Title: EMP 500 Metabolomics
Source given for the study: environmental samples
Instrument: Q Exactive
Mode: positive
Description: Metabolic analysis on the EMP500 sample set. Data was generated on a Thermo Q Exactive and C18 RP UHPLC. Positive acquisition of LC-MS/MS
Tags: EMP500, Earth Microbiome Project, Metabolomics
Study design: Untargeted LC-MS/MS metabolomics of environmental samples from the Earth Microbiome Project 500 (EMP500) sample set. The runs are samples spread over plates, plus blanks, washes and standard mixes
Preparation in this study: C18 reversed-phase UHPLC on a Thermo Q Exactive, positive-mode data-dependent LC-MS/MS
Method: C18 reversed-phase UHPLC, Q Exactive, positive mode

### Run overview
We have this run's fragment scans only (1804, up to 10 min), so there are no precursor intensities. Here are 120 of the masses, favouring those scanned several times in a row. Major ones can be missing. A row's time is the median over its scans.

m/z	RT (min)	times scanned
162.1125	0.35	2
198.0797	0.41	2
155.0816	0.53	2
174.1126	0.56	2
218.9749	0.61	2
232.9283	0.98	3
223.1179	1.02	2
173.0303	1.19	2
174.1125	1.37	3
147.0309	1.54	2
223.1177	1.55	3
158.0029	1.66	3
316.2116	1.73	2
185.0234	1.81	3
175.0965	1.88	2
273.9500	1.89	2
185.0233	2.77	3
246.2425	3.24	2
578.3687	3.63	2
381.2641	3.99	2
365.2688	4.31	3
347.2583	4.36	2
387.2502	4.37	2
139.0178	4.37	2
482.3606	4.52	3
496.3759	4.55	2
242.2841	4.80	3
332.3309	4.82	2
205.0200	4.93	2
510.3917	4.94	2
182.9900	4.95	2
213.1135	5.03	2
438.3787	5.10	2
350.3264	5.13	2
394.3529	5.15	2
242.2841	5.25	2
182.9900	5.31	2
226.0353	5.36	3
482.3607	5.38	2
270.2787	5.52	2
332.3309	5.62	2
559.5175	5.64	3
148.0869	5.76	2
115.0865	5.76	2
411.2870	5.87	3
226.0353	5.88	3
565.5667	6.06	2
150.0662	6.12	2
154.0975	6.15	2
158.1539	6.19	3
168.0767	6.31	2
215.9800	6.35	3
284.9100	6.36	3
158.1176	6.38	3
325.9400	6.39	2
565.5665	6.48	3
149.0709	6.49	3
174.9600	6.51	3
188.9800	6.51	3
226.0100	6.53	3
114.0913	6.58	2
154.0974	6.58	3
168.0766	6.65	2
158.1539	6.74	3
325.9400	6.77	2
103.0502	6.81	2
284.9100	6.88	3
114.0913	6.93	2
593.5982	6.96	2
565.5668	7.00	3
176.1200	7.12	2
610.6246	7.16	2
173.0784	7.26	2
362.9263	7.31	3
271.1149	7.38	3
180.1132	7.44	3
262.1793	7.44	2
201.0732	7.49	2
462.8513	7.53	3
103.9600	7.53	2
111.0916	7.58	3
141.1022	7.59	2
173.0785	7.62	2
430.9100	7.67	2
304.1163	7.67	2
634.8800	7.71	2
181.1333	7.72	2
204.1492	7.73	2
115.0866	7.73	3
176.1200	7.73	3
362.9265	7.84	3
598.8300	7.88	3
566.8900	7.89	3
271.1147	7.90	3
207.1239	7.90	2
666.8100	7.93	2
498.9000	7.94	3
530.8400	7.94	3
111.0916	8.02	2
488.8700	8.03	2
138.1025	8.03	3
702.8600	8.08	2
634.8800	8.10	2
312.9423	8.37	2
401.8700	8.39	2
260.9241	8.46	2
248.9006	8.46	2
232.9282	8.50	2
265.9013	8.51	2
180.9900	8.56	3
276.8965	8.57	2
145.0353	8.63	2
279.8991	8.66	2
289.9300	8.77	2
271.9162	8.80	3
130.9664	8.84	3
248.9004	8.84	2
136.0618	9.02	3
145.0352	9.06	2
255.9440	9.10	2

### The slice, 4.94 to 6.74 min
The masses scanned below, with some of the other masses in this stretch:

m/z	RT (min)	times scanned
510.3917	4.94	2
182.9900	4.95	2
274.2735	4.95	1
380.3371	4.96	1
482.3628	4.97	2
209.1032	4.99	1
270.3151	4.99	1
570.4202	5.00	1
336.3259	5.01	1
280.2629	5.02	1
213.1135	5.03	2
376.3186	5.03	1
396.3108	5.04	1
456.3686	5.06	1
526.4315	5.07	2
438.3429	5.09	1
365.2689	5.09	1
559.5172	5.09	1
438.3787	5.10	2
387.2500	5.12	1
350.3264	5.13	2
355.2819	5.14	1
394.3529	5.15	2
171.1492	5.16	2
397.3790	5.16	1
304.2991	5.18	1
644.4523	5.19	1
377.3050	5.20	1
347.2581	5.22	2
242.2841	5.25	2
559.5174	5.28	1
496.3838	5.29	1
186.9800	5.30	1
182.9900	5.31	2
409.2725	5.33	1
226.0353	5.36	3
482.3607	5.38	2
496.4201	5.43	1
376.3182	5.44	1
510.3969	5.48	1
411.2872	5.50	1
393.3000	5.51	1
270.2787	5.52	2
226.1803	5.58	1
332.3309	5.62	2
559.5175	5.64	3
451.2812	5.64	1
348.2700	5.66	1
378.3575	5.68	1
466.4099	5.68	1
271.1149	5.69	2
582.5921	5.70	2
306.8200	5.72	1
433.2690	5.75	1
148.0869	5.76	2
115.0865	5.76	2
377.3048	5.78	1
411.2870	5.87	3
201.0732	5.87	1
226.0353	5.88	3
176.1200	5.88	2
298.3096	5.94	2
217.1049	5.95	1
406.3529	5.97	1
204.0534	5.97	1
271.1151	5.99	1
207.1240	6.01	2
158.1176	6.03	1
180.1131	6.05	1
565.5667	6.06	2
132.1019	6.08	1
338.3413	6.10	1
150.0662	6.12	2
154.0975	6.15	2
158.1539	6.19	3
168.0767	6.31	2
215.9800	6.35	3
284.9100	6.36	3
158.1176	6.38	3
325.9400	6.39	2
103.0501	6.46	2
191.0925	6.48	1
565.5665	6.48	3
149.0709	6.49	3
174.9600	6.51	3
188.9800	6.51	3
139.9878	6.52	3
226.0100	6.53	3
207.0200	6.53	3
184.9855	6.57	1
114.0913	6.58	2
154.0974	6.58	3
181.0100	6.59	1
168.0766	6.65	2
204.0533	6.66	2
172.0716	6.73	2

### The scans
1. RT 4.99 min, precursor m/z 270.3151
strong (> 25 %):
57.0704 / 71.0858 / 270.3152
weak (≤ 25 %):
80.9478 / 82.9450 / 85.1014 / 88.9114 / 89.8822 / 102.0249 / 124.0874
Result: The ion is C18H40N+. Confidence 1.00. Class: Organonitrogen compounds.
Peaks: m/z 57.0704 C4H9+; m/z 71.0858 C5H11+; m/z 85.1014 C6H13+; m/z 270.3152 C18H40N+ precursor

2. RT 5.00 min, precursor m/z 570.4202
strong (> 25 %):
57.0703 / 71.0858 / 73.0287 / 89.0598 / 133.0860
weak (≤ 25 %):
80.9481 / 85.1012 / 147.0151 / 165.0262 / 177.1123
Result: Likely formula C28H56O10 ([M+NH4]+, ion C28H60NO10+). Confidence 0.90.
Candidates for C28H56O10 [M+NH4]+, with the chance of each: CCCCCCCCCCCC(=O)OCCOCCOCCOCCOCCOCCOCCOCCO 25%; something else 75%
Peaks: m/z 57.0703 C4H9+; m/z 71.0858 C5H11+; m/z 73.0287 C3H5O2+; m/z 85.1012 C6H13+; m/z 89.0598 C4H9O2+; m/z 133.0860 C6H13O3+; m/z 177.1123 C8H17O4+

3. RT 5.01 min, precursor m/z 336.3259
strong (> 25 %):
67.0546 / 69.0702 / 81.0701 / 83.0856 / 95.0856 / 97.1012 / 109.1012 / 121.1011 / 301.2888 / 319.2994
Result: Likely formula C22H41NO ([M+H]+, ion C22H42NO+). Confidence 0.93.
Peaks: m/z 67.0546 C5H7+; m/z 69.0702 C5H9+; m/z 81.0701 C6H9+; m/z 83.0856 C6H11+; m/z 95.0856 C7H11+; m/z 97.1012 C7H13+; m/z 109.1012 C8H13+; m/z 121.1011 C9H13+; m/z 301.2888 C22H37+ (H2O + NH3 lost); m/z 319.2994 C22H39O+ (NH3 lost)

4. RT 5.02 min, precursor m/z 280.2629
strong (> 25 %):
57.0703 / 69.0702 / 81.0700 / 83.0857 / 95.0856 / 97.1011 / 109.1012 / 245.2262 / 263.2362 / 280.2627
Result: Tentatively the lipid FA 18:2 amide (C18H33NO, [M+H]+). Confidence 0.66.
Peaks: m/z 57.0703 C4H9+; m/z 69.0702 C5H9+; m/z 81.0700 C6H9+; m/z 83.0857 C6H11+; m/z 95.0856 C7H11+; m/z 97.1011 C7H13+; m/z 109.1012 C8H13+; m/z 245.2262 C18H29+ (H2O + NH3 lost); m/z 263.2362 C18H31O+ (NH3 lost); m/z 280.2627 C18H34NO+ precursor

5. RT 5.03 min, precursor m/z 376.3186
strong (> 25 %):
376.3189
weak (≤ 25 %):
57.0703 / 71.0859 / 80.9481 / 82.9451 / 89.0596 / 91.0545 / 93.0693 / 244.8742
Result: Tentative composition C24H42NO2+. This scan alone may not settle the call.

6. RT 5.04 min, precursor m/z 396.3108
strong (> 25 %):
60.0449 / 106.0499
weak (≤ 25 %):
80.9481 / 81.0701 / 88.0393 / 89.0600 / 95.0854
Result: The ion is C23H42NO4+. Confidence 1.00. Class: Carboxylic acids and derivatives.
Peaks: m/z 60.0449 C2H6NO+; m/z 81.0701 C6H9+; m/z 88.0393 C3H6NO2+; m/z 95.0854 C7H11+; m/z 106.0499 C3H8NO3+

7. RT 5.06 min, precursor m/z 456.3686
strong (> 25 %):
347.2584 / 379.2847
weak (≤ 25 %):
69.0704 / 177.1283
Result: Small ions: 69.0704 C5H9+. Candidate ion formulas, none certain: C26H50NO5+, score 0.22.

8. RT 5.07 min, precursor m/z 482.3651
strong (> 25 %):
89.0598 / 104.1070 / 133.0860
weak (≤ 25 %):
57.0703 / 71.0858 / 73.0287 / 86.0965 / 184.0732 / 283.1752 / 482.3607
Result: Small ions: 104.1070 C5H14NO+, 89.0598 C4H9O2+, 86.0965 C5H12N+, 73.0287 C3H5O2+, 71.0858 C5H11+, 57.0703 C4H9+.

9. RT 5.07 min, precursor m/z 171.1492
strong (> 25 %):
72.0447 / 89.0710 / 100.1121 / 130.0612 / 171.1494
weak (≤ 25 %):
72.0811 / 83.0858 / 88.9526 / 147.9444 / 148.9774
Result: Likely formula C9H18N2O ([M+H]+, ion C9H19N2O+). Confidence 0.92.
Peaks: m/z 72.0447 C3H6NO+ (C6H13N lost); m/z 72.0811 C4H10N+ (C5H9NO lost); m/z 83.0858 C6H11+ (C3H8N2O lost); m/z 89.0710 C3H9N2O+ (C6H10 lost); m/z 100.1121 C6H14N+ (C3H5NO lost); m/z 171.1494 C9H19N2O+ precursor

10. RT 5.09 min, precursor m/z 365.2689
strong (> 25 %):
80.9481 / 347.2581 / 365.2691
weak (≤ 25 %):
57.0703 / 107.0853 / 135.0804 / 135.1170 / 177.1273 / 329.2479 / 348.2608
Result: Likely formula C22H36O4 ([M+H]+, ion C22H37O4+). Confidence 0.77.
Peaks: m/z 57.0703 C4H9+; m/z 107.0853 C8H11+; m/z 135.0804 C9H11O+; m/z 135.1170 C10H15+; m/z 177.1273 C12H17O+; m/z 329.2479 C22H33O2+ (2 H2O lost); m/z 347.2581 C22H35O3+ (H2O lost); m/z 365.2691 C22H37O4+ precursor

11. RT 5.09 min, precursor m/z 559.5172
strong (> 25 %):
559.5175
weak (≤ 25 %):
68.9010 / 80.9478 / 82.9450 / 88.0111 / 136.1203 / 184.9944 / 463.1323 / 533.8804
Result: Likely inorganic or metal-containing ion. This scan alone may not settle the call. Confidence 0.78.

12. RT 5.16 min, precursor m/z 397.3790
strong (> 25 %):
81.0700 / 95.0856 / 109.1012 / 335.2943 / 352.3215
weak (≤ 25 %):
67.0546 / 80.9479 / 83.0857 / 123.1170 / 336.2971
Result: Precursor loses C2H7N to 352.3215. Small ions: 123.1170 C9H15+, 109.1012 C8H13+, 95.0856 C7H11+, 83.0857 C6H11+, 81.0700 C6H9+, 67.0546 C5H7+. Candidate ion formulas, none certain: C24H49N2O2+, score 0.09.

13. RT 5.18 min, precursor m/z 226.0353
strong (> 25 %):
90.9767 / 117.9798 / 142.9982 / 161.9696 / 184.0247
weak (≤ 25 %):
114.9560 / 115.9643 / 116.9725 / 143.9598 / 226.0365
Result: Likely inorganic or metal-containing ion. This scan alone may not settle the call. Confidence 0.78.

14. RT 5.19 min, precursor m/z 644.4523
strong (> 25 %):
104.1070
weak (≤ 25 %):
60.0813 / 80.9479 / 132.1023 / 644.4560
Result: Small ions: 132.1023 C6H14NO2+, 104.1070 C5H14NO+.

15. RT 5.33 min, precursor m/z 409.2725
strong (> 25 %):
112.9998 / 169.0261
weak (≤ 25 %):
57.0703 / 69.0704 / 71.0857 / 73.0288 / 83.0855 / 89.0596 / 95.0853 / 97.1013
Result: Likely formula C20H41O6P ([M+H]+, ion C20H42O6P+). Confidence 0.89.
Candidates for C20H41O6P [M+H]+, with the chance of each: CCCCCCCCCCCCCCCC1OCC(COP(=O)(O)OC)O1 (in silico) 19%; something else 81%
Peaks: m/z 57.0703 C4H9+; m/z 69.0704 C5H9+; m/z 71.0857 C5H11+; m/z 73.0288 C3H5O2+; m/z 83.0855 C6H11+; m/z 89.0596 C4H9O2+; m/z 95.0853 C7H11+; m/z 97.1013 C7H13+; m/z 112.9998 CH6O4P+; m/z 169.0261 C4H10O5P+

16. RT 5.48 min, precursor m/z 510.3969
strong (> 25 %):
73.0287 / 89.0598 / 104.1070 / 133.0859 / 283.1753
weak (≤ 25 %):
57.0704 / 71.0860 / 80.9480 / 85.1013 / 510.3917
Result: Tentative composition C26H56NO8+. This scan alone may not settle the call. Confidence 0.75.
Peaks: m/z 57.0704 C4H9+; m/z 71.0860 C5H11+; m/z 73.0287 C3H5O2+; m/z 85.1013 C6H13+; m/z 89.0598 C4H9O2+; m/z 133.0859 C6H13O3+; m/z 283.1753 C12H27O7+

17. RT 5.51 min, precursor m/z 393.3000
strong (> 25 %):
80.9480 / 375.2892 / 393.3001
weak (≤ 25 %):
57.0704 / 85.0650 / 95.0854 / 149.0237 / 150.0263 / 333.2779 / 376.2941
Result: Likely formula C24H40O4 ([M+H]+, ion C24H41O4+). Confidence 0.80.
Peaks: m/z 57.0704 C4H9+; m/z 85.0650 C5H9O+; m/z 95.0854 C7H11+; m/z 149.0237 C8H5O3+; m/z 333.2779 C22H37O2+ (C2H4O2 lost); m/z 375.2892 C24H39O3+ (H2O lost); m/z 393.3001 C24H41O4+ precursor

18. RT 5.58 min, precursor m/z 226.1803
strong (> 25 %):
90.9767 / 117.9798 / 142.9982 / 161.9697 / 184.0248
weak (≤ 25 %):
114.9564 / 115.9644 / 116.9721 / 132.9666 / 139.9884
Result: Tentative composition C13H24NO2+. This scan alone may not settle the call. Much of the strong signal is not assigned to this ion.

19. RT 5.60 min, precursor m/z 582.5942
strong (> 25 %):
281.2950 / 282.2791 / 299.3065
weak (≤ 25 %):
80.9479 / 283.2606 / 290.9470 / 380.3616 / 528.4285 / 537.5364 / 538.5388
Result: Likely formula C36H72N2O2 ([M+NH4]+, ion C36H76N3O2+). Confidence 0.74.
Candidates for C36H72N2O2 [M+NH4]+, with the chance of each: N-[2-(hexadecanoylamino)ethyl]octadecanamide, CCCCCCCCCCCCCCCCCC(=O)NCCNC(=O)CCCCCCCCCCCCCCC 56%; something else 44%
Peaks: m/z 281.2950 C18H37N2+; m/z 282.2791 C18H36NO+; m/z 299.3065 C18H39N2O+; m/z 537.5364 C34H69N2O2+ (C2H7N lost)

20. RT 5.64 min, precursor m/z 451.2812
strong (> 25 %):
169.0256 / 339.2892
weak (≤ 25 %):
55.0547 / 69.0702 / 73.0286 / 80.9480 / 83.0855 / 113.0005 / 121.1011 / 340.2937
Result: [M+H]+ of C22H43O7P; a weak lead is CCCCCCCCC=CCCCCCCCC(=O)OCC(O)COP(=O)(O)OC or something close to it. Confidence 0.57. Class: Glycerophospholipids.
Peaks: m/z 55.0547 C4H7+; m/z 69.0702 C5H9+; m/z 73.0286 C3H5O2+; m/z 83.0855 C6H11+; m/z 113.0005 CH6O4P+; m/z 121.1011 C9H13+; m/z 169.0256 C4H10O5P+; m/z 339.2892 C21H39O3+

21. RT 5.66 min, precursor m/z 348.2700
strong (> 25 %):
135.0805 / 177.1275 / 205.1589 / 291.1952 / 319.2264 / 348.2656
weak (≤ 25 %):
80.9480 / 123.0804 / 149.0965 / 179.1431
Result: Not annotated.

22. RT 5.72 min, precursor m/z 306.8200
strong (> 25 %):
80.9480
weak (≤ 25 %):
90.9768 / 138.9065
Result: Likely inorganic or metal-containing ion. Confidence 0.80.

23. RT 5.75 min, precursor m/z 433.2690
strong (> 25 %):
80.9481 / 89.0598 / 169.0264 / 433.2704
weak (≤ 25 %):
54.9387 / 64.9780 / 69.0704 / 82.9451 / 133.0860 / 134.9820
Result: The ion is C20H43NaO6P+. This scan alone may not settle the call.

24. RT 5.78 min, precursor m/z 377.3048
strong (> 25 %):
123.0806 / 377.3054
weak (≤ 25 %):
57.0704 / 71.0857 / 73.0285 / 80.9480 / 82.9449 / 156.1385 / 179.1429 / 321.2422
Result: Tentative composition C24H41O3+. Confidence 0.88.
Peaks: m/z 57.0704 C4H9+; m/z 71.0857 C5H11+; m/z 73.0285 C3H5O2+; m/z 123.0806 C8H11O+; m/z 179.1429 C12H19O+; m/z 321.2422 C20H33O3+ (C4H8 lost); m/z 377.3054 C24H41O3+ precursor

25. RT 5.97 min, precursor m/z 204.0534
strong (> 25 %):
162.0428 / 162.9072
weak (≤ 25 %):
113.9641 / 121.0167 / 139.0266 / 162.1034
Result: Likely formula C8H11N3O ([M+K]+, ion C8H11KN3O+). Confidence 0.90. Class: Organonitrogen compounds. Another ion of the same compound would help confirm this.
Peaks: m/z 121.0167 C4H6KN2+ (C4H5NO lost); m/z 139.0266 C4H8KN2O+ (C4H3N lost); m/z 162.0428 C6H9KN3+ (C2H2O lost)

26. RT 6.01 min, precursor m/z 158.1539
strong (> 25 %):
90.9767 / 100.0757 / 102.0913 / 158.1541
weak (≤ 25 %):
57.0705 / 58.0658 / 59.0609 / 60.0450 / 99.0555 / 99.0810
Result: Likely formula C9H19NO ([M+H]+, ion C9H20NO+). Confidence 0.86.
Peaks: m/z 57.0705 C4H9+; m/z 58.0658 C3H8N+; m/z 60.0450 C2H6NO+ (C7H14 lost); m/z 99.0810 C6H11O+ (C3H9N lost); m/z 100.0757 C5H10NO+ (C4H10 lost); m/z 102.0913 C5H12NO+ (C4H8 lost); m/z 158.1541 C9H20NO+ precursor

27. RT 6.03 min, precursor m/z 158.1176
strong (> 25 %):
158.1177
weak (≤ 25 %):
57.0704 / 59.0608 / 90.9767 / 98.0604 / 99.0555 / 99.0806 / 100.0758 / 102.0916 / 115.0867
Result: Tentative composition C8H16NO2+. Confidence 0.65.
Peaks: m/z 57.0704 C4H9+; m/z 98.0604 C5H8NO+ (C3H8O lost); m/z 99.0806 C6H11O+ (C2H5NO lost); m/z 100.0758 C5H10NO+ (C3H6O lost); m/z 102.0916 C5H12NO+ (C3H4O lost); m/z 158.1177 C8H16NO2+ precursor

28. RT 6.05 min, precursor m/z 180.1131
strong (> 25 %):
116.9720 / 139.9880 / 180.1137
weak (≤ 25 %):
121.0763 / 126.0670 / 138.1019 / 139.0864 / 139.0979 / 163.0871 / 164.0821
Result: Tentative composition C9H14N3O+.

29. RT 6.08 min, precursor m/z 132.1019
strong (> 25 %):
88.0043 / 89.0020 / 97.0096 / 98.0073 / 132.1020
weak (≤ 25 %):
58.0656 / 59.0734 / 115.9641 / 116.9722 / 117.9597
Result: The ion is C6H14NO2+. Much of the strong signal is not assigned to this ion.

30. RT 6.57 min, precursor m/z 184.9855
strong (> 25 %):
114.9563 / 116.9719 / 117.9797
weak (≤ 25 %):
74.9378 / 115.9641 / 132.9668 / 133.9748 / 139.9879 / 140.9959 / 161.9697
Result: Likely inorganic or metal-containing ion. Confidence 0.80.

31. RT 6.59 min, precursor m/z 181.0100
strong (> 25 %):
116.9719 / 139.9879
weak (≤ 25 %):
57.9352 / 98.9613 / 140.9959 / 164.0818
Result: Likely inorganic or metal-containing ion. This scan alone may not settle the call. Confidence 0.78.

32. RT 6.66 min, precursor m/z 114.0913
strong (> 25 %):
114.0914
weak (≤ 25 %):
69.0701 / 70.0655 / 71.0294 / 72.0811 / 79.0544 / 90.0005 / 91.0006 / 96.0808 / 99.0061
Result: The ion is C6H12NO+. Confidence 0.98.
Peaks: m/z 69.0701 C5H9+ (CH3NO lost); m/z 70.0655 C4H8N+ (C2H4O lost); m/z 72.0811 C4H10N+ (C2H2O lost); m/z 79.0544 C6H7+ (H2O + NH3 lost); m/z 96.0808 C6H10N+ (H2O lost); m/z 114.0914 C6H12NO+ precursor

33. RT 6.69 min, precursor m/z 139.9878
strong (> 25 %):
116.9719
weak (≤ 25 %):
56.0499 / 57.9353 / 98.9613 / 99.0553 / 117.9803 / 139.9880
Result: Likely inorganic or metal-containing ion. This scan alone may not settle the call. Confidence 0.78.

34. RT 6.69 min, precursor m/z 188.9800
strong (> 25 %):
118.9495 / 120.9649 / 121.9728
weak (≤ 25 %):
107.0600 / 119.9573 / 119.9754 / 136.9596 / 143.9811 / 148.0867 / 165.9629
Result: Likely inorganic or metal-containing ion. Confidence 0.80.

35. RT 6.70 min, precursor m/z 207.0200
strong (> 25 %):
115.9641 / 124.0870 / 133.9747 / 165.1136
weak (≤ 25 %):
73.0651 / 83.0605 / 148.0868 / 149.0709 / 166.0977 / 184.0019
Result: No confident match or formula.

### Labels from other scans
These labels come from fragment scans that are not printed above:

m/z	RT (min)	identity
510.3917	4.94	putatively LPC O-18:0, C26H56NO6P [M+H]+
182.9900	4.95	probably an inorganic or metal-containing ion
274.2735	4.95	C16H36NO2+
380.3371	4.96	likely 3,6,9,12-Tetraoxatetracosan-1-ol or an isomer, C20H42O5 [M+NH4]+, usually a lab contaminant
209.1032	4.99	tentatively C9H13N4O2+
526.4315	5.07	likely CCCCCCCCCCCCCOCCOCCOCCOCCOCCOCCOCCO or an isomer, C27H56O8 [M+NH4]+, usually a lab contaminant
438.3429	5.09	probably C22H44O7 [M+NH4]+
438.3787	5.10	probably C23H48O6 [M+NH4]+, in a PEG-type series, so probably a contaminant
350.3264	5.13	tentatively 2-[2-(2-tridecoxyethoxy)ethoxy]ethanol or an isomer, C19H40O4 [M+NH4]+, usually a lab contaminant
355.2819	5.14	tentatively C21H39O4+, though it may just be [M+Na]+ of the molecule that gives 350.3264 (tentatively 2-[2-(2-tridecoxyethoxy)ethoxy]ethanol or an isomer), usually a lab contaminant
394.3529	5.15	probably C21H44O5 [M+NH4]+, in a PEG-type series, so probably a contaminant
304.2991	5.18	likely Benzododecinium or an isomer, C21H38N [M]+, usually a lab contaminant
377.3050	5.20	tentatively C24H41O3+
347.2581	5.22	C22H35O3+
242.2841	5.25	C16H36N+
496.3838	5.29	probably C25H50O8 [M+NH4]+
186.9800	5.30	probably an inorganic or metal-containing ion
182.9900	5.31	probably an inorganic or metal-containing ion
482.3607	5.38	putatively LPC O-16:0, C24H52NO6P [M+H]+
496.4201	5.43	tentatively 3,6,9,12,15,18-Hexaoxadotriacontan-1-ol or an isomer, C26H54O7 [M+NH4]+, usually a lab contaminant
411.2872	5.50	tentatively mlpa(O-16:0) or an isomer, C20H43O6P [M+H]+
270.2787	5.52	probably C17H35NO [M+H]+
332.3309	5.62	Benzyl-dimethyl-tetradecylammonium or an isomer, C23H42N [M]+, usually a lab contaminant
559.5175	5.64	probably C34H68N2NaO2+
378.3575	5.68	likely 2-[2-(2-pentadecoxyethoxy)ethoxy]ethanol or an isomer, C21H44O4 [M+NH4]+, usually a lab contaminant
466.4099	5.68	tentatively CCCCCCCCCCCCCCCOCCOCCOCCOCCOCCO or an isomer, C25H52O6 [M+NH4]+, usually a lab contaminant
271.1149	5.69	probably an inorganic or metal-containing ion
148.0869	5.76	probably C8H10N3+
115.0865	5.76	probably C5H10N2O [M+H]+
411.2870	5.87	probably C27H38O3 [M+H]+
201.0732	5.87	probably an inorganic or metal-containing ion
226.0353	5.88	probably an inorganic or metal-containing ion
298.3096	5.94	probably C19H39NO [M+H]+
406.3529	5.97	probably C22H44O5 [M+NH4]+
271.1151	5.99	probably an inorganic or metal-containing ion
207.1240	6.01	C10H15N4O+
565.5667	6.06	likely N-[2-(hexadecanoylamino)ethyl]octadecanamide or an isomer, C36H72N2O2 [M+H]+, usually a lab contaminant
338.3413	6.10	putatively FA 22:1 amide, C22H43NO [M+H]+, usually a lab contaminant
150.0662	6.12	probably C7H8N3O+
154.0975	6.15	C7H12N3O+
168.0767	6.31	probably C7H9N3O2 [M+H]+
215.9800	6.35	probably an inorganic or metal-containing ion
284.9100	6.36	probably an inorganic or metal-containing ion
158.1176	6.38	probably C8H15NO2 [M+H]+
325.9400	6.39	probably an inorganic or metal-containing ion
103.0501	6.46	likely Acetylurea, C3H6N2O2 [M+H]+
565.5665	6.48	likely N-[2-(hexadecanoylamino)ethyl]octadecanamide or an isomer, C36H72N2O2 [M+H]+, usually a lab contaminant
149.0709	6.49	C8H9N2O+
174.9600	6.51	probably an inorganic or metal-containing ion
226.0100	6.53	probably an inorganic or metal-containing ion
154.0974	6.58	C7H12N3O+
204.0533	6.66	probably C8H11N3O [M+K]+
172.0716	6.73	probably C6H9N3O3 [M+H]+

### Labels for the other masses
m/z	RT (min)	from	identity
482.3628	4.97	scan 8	unknown
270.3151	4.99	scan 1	C18H40N+
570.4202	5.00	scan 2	probably C28H56O10 [M+NH4]+
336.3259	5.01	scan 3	probably C22H41NO [M+H]+
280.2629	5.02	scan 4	tentatively FA 18:2 amide, C18H33NO [M+H]+
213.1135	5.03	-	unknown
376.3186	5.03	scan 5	tentatively C24H42NO2+
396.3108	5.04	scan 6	C23H42NO4+
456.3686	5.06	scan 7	unknown
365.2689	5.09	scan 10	probably C22H36O4 [M+H]+
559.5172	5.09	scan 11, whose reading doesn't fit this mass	unknown
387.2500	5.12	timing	probably [M+Na]+ of the molecule that gives 365.2689 (C22H36O4)
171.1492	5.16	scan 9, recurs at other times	probably C9H18N2O [M+H]+ (perhaps background, or a peak's tail)
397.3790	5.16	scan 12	unknown
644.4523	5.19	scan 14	unknown
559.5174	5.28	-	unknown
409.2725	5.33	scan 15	probably C20H41O6P [M+H]+
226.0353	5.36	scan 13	probably an inorganic or metal-containing ion
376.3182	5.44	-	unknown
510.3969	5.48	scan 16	tentatively C26H56NO8+
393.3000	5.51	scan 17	probably C24H40O4 [M+H]+
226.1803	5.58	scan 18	tentatively C13H24NO2+ (the spectrum may be mixed)
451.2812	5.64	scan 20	tentatively CCCCCCCCC=CCCCCCCCC(=O)OCC(O)COP(=O)(O)OC or an isomer, C22H43O7P [M+H]+
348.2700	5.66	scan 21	unknown
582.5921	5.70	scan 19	probably C36H72N2O2 [M+NH4]+
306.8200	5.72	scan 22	probably an inorganic or metal-containing ion
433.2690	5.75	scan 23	probably C20H43NaO6P+
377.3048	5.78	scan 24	tentatively C24H41O3+
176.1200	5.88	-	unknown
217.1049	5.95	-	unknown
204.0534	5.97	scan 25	probably C8H11N3O [M+K]+
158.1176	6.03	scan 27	tentatively C8H16NO2+
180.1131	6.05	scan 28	tentatively C9H14N3O+
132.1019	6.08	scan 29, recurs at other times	probably C6H14NO2+ (the spectrum may be mixed) (perhaps background, or a peak's tail)
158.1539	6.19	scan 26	probably C9H19NO [M+H]+
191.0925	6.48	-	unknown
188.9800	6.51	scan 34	probably an inorganic or metal-containing ion
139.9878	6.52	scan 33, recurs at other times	probably an inorganic or metal-containing ion (perhaps background, or a peak's tail)
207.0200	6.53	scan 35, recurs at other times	unknown (perhaps background, or a peak's tail)
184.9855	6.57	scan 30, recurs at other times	probably an inorganic or metal-containing ion (perhaps background, or a peak's tail)
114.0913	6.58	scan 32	C6H12NO+
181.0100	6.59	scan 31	probably an inorganic or metal-containing ion
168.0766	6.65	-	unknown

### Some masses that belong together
- At 5.09 min, 2 masses probably come from one molecule, C22H36O4: 365.2689 [M+H]+ and 387.2500 [M+Na]+.